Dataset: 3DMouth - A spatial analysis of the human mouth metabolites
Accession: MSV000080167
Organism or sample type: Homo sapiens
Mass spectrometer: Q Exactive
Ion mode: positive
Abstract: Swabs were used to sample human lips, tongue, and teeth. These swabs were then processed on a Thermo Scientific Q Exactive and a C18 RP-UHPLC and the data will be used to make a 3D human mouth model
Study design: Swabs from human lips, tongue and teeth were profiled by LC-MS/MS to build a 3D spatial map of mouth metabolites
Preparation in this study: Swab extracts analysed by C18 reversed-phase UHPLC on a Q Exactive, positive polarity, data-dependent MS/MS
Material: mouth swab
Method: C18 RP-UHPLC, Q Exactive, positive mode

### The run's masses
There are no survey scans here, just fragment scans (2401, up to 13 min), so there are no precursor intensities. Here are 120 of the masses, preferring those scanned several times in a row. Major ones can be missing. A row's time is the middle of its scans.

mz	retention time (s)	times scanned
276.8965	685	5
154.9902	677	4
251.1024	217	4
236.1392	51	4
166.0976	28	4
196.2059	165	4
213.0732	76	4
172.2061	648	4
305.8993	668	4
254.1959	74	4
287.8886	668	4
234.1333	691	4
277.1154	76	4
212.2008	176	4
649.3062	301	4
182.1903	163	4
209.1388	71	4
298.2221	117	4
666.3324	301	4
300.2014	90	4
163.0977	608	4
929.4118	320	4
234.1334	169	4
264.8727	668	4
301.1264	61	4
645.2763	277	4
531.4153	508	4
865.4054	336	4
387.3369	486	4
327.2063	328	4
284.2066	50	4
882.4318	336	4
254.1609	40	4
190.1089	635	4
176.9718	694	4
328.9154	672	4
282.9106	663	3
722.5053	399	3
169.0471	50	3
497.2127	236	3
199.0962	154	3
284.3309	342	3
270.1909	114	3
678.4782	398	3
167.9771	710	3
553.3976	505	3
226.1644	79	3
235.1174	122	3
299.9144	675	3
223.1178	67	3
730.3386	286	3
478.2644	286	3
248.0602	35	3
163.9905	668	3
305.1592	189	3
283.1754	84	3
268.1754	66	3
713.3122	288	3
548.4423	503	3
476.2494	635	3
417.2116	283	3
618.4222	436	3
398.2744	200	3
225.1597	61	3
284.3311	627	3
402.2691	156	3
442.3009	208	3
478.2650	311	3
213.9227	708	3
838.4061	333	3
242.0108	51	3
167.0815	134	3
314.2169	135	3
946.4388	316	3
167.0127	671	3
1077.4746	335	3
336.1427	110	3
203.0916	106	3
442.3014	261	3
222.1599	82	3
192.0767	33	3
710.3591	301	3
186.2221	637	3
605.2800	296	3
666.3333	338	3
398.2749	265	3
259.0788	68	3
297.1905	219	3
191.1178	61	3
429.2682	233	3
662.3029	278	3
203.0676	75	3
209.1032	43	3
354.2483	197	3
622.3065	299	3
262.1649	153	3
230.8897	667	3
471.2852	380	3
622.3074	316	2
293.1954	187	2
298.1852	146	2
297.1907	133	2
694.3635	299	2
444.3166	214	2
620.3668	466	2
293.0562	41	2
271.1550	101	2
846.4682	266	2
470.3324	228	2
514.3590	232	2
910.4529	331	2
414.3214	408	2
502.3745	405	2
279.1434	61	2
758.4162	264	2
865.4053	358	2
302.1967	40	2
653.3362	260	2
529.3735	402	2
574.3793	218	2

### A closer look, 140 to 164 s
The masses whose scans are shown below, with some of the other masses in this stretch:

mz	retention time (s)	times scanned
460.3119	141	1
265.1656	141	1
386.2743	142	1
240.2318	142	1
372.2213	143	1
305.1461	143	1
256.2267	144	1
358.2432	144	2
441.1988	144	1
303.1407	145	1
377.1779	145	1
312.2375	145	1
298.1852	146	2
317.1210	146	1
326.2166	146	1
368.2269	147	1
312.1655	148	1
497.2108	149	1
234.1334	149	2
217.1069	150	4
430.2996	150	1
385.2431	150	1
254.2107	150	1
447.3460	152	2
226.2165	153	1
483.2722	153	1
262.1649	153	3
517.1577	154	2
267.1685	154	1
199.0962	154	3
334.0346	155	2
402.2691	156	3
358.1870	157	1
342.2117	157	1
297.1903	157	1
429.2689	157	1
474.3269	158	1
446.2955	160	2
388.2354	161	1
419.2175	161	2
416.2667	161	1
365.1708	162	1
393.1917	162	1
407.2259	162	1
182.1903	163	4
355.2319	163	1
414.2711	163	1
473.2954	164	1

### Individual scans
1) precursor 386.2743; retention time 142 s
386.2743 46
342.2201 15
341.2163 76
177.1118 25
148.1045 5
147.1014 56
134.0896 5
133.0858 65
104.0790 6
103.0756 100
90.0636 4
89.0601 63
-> Tentative composition C17H40NO8+. Estimated probability 0.59.
Fragment ions:
- 89.0601: C4H9O2+
- 103.0756: C5H11O2+
- 147.1014: C7H15O3+
- 177.1118: C8H17O4+
- 341.2163: C15H33O8+ loss of C2H7N
- 386.2743: C17H40NO8+ (precursor)

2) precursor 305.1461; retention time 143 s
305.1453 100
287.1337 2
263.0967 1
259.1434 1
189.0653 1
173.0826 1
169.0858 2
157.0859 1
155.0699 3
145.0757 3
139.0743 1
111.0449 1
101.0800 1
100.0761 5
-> C14H22N2NaO4+; most likely C14H22N2O4 as [M+Na]+. No structure assigned. Estimated probability 0.87. Likely class: Benzene and substituted derivatives. This ion alone may not settle the call.
Fragment ions:
- 100.0761: C5H10NO+
- 111.0449: C6H7O2+
- 189.0653: C8H10N2NaO2+
- 259.1434: C13H20N2NaO2+ loss of CH2O2
- 305.1453: C14H22N2NaO4+ (precursor)

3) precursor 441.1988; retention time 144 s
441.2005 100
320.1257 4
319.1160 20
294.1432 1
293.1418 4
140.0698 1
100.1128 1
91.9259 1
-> C23H26N6NaO2+; most likely C23H26N6O2 as [M+Na]+. No structure assigned. Estimated probability 0.80. Likely class: Benzene and substituted derivatives. This ion alone may not settle the call.
Fragment ions:
- 100.1128: C6H14N+
- 293.1418: C17H17N4O+
- 319.1160: C16H16N4NaO2+
- 441.2005: C23H26N6NaO2+ (precursor)

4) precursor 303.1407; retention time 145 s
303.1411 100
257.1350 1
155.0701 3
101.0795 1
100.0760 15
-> The ion is C12H24NaO7+. This ion alone may not settle the call.

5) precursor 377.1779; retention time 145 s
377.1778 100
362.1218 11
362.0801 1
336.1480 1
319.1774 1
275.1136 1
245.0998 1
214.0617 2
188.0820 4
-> The ion is C15H30NaO9+. This ion alone may not settle the call.

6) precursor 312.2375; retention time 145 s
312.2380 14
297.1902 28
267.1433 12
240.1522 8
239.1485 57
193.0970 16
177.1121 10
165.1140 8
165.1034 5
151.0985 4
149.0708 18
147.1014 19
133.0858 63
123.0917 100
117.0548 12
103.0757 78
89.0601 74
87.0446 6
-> Tentative composition C14H34NO6+. This spectrum alone may not be enough to confirm it. Estimated probability 0.65.
Fragment ions:
- 87.0446: C4H7O2+
- 89.0601: C4H9O2+
- 103.0757: C5H11O2+
- 117.0548: C5H9O3+
- 147.1014: C7H15O3+
- 151.0985: C6H15O4+
- 165.1140: C7H17O4+
- 239.1485: C10H23O6+ loss of C4H11N
- 312.2380: C14H34NO6+ (precursor)

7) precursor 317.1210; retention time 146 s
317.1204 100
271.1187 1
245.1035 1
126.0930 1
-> C12H22NaO8+; most likely C12H22O8 as [M+Na]+. No structure assigned. This scan alone may not settle the call. Estimated probability 0.73.
Fragment ions:
- 245.1035: C11H17O6+
- 271.1187: C11H20NaO6+ loss of CH2O2
- 317.1204: C12H22NaO8+ (precursor)
Candidates for C12H22O8 [M+Na]+, with the chance of each:
- 30% O=C(O)CCOCCOCCOCCOCCC(=O)O
- 5% C=CC(=O)OCC(O)COCC(O)COCC(O)CO
- 65% not listed

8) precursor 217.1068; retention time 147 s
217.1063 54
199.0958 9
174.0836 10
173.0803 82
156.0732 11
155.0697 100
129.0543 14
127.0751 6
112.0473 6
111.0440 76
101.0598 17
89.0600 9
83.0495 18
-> Tentatively Lactone G (AA-DEG), O=C1CCCCC(=O)OCCOCCO1 (C10H16O5, [M+H]+). Estimated probability 0.63.
Fragment ions:
- 83.0495: C5H7O+
- 89.0600: C4H9O2+
- 101.0598: C5H9O2+
- 111.0440: C6H7O2+
- 127.0751: C7H11O2+ loss of C3H6O3
- 129.0543: C6H9O3+ loss of C4H8O2
- 199.0958: C10H15O4+ loss of H2O
- 217.1063: C10H17O5+ (precursor)
Candidates for C10H16O5 [M+H]+, with the chance of each:
- 63% Lactone G (AA-DEG), O=C1CCCCC(=O)OCCOCCO1
- 37% not listed

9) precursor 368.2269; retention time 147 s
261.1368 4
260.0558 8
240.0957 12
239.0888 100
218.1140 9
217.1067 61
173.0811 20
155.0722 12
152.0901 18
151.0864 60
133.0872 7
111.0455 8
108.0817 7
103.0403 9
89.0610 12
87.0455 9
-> Tentative composition C16H34NO8+. This ion alone may not settle the call. Some main peaks are unassigned, so the spectrum may be mixed.

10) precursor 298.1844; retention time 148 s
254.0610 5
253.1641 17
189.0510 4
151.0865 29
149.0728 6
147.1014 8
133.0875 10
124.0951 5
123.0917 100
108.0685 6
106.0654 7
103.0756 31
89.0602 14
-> Tentative composition C12H28NO7+. This scan alone may not settle the call. Some main peaks are unassigned, so the spectrum may be mixed.

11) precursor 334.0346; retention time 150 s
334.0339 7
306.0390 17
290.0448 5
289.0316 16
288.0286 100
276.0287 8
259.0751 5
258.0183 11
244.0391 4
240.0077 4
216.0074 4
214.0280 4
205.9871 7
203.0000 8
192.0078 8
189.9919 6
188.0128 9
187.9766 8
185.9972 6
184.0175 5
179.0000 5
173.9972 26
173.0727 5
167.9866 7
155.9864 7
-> Probably not a sample metabolite as such: iron adduct ion, FeC11H18O8+. Estimated probability 0.80.

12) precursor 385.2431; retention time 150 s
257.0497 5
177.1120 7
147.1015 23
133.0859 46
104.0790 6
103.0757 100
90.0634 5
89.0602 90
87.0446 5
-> Tentatively COCCOCCOCCOCCOCCOCCOCCOCCO (C17H36O9, [M+H]+). Estimated probability 0.53. Likely class: Organooxygen compounds.
Fragment ions:
- 87.0446: C4H7O2+
- 89.0602: C4H9O2+
- 103.0757: C5H11O2+
- 147.1015: C7H15O3+
- 177.1120: C8H17O4+
Candidates for C17H36O9 [M+H]+, with the chance of each:
- 53% COCCOCCOCCOCCOCCOCCOCCOCCO
- 47% not listed

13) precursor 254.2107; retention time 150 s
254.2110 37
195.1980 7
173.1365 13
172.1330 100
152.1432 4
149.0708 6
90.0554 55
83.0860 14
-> Tentative composition C15H28NO2+. Estimated probability 0.55.
Fragment ions:
- 83.0860: C6H11+
- 90.0554: C3H8NO2+
- 152.1432: C10H18N+
- 172.1330: C9H18NO2+ loss of C6H10
- 254.2110: C15H28NO2+ (precursor)

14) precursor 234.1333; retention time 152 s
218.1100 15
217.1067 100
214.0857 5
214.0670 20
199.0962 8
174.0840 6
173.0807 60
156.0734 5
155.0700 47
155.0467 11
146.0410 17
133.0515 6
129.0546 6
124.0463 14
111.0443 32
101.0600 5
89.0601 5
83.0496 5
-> Tentatively Lactone G (AA-DEG), O=C1CCCCC(=O)OCCOCCO1 (C10H16O5, [M+NH4]+). Estimated probability 0.58.
Fragment ions:
- 83.0496: C5H7O+
- 89.0601: C4H9O2+
- 101.0600: C5H9O2+
- 111.0443: C6H7O2+
- 129.0546: C6H9O3+
- 133.0515: C5H9O4+
- 199.0962: C10H15O4+ loss of H2O + NH3
- 217.1067: C10H17O5+ loss of NH3
Candidates for C10H16O5 [M+NH4]+, with the chance of each:
- 58% Lactone G (AA-DEG), O=C1CCCCC(=O)OCCOCCO1
- 42% not listed

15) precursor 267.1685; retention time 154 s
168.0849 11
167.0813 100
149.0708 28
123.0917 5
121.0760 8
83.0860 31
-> Tentative composition C14H23N2O3+. Estimated probability 0.86.
Fragment ions:
- 83.0860: C6H11+
- 121.0760: C7H9N2+
- 123.0917: C7H11N2+
- 149.0708: C8H9N2O+
- 167.0813: C8H11N2O2+

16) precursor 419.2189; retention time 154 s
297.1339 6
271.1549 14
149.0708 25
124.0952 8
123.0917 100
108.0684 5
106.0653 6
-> Tentatively Cc1ccc(NC(=O)NC(C)c2ccccn2)cc1NC(=O)NC(C)c1ccccn1 or a related isomer (C23H26N6O2, [M+H]+). Estimated probability 0.51.
Fragment ions:
- 106.0653: C7H8N+
- 123.0917: C7H11N2+
- 149.0708: C8H9N2O+
- 271.1549: C15H19N4O+
- 297.1339: C16H17N4O2+

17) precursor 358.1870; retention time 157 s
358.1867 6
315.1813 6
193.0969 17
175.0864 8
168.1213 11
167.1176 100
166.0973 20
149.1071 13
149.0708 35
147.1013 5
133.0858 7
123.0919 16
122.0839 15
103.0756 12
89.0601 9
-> C18H24N5O3+; most likely C18H23N5O3 as [M+H]+. No structure assigned. Estimated probability 0.86.
Fragment ions:
- 103.0756: C5H11O2+
- 123.0919: C7H11N2+
- 147.1013: C7H15O3+
- 149.0708: C8H9N2O+
- 149.1071: C9H13N2+
- 166.0973: C8H12N3O+
- 167.1176: C9H15N2O+
- 175.0864: C10H11N2O+
- 193.0969: C10H13N2O2+
- 315.1813: C17H23N4O2+ loss of HNCO
- 358.1867: C18H24N5O3+ (precursor)

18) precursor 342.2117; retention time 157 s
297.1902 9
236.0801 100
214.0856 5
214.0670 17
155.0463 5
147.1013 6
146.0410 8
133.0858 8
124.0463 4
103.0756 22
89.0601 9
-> Tentative composition C14H32NO8+. This scan alone may not settle the call. Some main peaks are unassigned, so the spectrum may be mixed.

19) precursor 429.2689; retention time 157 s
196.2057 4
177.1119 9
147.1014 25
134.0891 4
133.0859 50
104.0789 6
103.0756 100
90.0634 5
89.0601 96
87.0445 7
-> [M+H]+ of C19H40O10, probably nonaethylene glycol monomethyl ether, COCCOCCOCCOCCOCCOCCOCCOCCOCCO. Estimated probability 0.76. Likely class: Organooxygen compounds.
Fragment ions:
- 87.0445: C4H7O2+
- 89.0601: C4H9O2+
- 103.0756: C5H11O2+
- 147.1014: C7H15O3+
- 177.1119: C8H17O4+
Candidates for C19H40O10 [M+H]+, with the chance of each:
- 76% nonaethylene glycol monomethyl ether, COCCOCCOCCOCCOCCOCCOCCOCCOCCO
- 24% not listed

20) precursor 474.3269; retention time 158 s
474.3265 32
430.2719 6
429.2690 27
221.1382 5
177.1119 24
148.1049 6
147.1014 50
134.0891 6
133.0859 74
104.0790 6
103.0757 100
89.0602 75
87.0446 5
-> C21H48NO10+; most likely C21H44O10 as [M+NH4]+. No structure assigned. This scan alone may not settle the call. Estimated probability 0.78.
Fragment ions:
- 87.0446: C4H7O2+
- 89.0602: C4H9O2+
- 103.0757: C5H11O2+
- 147.1014: C7H15O3+
- 177.1119: C8H17O4+
- 221.1382: C10H21O5+
- 429.2690: C19H41O10+ loss of C2H7N
- 474.3265: C21H48NO10+ (precursor)

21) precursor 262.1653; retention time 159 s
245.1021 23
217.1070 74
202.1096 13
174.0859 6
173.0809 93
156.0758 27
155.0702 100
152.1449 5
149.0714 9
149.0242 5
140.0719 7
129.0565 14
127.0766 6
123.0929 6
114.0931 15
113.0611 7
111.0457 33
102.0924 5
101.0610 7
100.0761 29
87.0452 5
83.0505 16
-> C12H24NO5+; most likely C12H23NO5 as [M+H]+. No structure assigned. Estimated probability 0.79.
Fragment ions:
- 83.0505: C5H7O+
- 87.0452: C4H7O2+
- 100.0761: C5H10NO+
- 101.0610: C5H9O2+
- 102.0924: C5H12NO+
- 111.0457: C6H7O2+
- 113.0611: C6H9O2+
- 114.0931: C6H12NO+
- 127.0766: C7H11O2+
- 129.0565: C6H9O3+
- 140.0719: C7H10NO2+
- 152.1449: C10H18N+
- 202.1096: C9H16NO4+ loss of C3H8O
- 217.1070: C10H17O5+ loss of C2H7N

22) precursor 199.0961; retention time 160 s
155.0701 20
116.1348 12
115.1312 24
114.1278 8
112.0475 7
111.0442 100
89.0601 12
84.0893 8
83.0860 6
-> Appears at about the same time as scan 14, and together they fit one molecule, C10H16O5, as [M+NH4]+ there and [M+H-H2O]+ here. That would make the ion C10H15O4+.
Fragment ions:
- 83.0860: C6H11+
- 89.0601: C4H9O2+
- 111.0442: C6H7O2+ loss of C4H8O2

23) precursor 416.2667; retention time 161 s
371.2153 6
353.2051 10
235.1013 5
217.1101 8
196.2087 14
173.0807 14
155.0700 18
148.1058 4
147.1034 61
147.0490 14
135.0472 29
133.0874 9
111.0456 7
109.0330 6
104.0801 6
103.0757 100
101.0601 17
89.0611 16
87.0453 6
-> Tentative composition C18H40NO9+. The selected precursor is its M+2 isotope peak. Estimated probability 0.51.

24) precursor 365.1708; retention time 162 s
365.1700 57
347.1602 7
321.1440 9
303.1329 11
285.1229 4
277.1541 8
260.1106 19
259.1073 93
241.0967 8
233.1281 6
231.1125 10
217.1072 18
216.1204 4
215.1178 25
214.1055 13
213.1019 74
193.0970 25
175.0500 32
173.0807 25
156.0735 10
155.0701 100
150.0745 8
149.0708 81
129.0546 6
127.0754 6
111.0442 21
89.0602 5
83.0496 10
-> C18H25N2O6+; most likely C18H24N2O6 as [M+H]+. No structure assigned. Estimated probability 0.89.
Fragment ions:
- 83.0496: C5H7O+
- 89.0602: C4H9O2+
- 111.0442: C6H7O2+
- 127.0754: C7H11O2+
- 129.0546: C6H9O3+
- 149.0708: C8H9N2O+
- 175.0500: C9H7N2O2+
- 193.0970: C10H13N2O2+
- 213.1019: C13H13N2O+
- 215.1178: C13H15N2O+
- 217.1072: C10H17O5+
- 231.1125: C13H15N2O2+
- 233.1281: C13H17N2O2+
- 259.1073: C14H15N2O3+
- 277.1541: C15H21N2O3+ loss of C3H4O3
- 285.1229: C16H17N2O3+
- 303.1329: C16H19N2O4+ loss of C2H6O2
- 321.1440: C16H21N2O5+ loss of C2H4O
- 347.1602: C18H23N2O5+ loss of H2O
- 365.1700: C18H25N2O6+ (precursor)

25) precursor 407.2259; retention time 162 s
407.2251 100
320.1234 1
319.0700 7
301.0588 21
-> The ion is C17H36NaO9+. This ion alone may not settle the call.

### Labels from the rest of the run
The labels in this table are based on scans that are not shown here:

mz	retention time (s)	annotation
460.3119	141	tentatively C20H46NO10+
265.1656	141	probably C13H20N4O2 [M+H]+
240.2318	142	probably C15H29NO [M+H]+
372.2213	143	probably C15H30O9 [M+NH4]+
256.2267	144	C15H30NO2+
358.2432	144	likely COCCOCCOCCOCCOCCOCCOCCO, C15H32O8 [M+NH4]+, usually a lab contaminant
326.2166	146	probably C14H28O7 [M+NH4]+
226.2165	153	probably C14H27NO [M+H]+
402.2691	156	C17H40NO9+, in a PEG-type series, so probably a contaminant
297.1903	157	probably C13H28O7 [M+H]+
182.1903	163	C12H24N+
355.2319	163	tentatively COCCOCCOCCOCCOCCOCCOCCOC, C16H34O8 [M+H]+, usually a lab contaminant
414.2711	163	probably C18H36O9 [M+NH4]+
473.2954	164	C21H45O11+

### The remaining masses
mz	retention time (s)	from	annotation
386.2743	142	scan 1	tentatively C17H40NO8+, in a PEG-type series, so probably a contaminant
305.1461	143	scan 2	probably C14H22N2O4 [M+Na]+
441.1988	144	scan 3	probably C23H26N6O2 [M+Na]+
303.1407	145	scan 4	probably C12H24NaO7+
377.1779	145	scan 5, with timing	probably [M+Na]+ of the molecule that gives 372.2213 (C15H30O9)
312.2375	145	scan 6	tentatively C14H34NO6+
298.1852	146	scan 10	tentatively C12H28NO7+ (the spectrum may be mixed), in a PEG-type series, so probably a contaminant
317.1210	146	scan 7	probably C12H22O8 [M+Na]+
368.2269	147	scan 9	tentatively C16H34NO8+ (the spectrum may be mixed)
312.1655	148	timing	probably [M+NH4]+ of the molecule that gives 317.1210 (C12H22O8)
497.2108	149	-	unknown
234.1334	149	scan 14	tentatively Lactone G (AA-DEG), C10H16O5 [M+NH4]+, usually a lab contaminant
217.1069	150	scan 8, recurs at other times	tentatively Lactone G (AA-DEG), C10H16O5 [M+H]+, usually a lab contaminant (perhaps background, or a peak's tail)
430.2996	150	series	likely a PEG-type polymer or detergent, in a series 44.026 Da apart in neutral mass
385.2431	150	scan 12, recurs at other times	tentatively COCCOCCOCCOCCOCCOCCOCCOCCO, C17H36O9 [M+H]+, usually a lab contaminant (perhaps background, or a peak's tail)
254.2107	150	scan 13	tentatively C15H28NO2+
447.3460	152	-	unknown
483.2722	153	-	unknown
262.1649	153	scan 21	probably C12H23NO5 [M+H]+, in a PEG-type series, so probably a contaminant
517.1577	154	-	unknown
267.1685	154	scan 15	tentatively C14H23N2O3+
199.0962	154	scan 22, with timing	probably [M+H-H2O]+ of the molecule that gives 234.1334 (tentatively Lactone G (AA-DEG)), usually a lab contaminant
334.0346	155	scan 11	probably an iron adduct ion
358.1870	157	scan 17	probably C18H23N5O3 [M+H]+
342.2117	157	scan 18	tentatively C14H32NO8+ (the spectrum may be mixed), in a PEG-type series, so probably a contaminant
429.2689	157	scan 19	likely nonaethylene glycol monomethyl ether, C19H40O10 [M+H]+, usually a lab contaminant
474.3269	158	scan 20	probably C21H44O10 [M+NH4]+, in a PEG-type series, so probably a contaminant
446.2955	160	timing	probably [M+NH4]+ of the molecule that gives 429.2689 (likely nonaethylene glycol monomethyl ether), usually a lab contaminant
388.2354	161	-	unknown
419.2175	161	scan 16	tentatively Cc1ccc(NC(=O)NC(C)c2ccccn2)cc1NC(=O)NC(C)c1ccccn1 or an isomer, C23H26N6O2 [M+H]+
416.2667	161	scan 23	perhaps an isotope peak of C18H40NO9+
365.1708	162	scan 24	probably C18H24N2O6 [M+H]+
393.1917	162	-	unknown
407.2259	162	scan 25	probably C17H36NaO9+

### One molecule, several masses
- At 143 s, 2 masses probably come from one molecule, C15H30O9: 372.2213 [M+NH4]+ and 377.1779 [M+Na]+.
- At 146 s, 2 masses probably come from one molecule, C12H22O8: 317.1210 [M+Na]+ and 312.1655 [M+NH4]+.
- At 149 s, 2 masses probably come from one molecule, tentatively Lactone G (AA-DEG) (C10H16O5), usually a lab contaminant: 234.1334 [M+NH4]+ and 199.0962 [M+H-H2O]+.
- At 157 s, 2 masses probably come from one molecule, likely nonaethylene glycol monomethyl ether (C19H40O10), usually a lab contaminant: 429.2689 [M+H]+ and 446.2955 [M+NH4]+.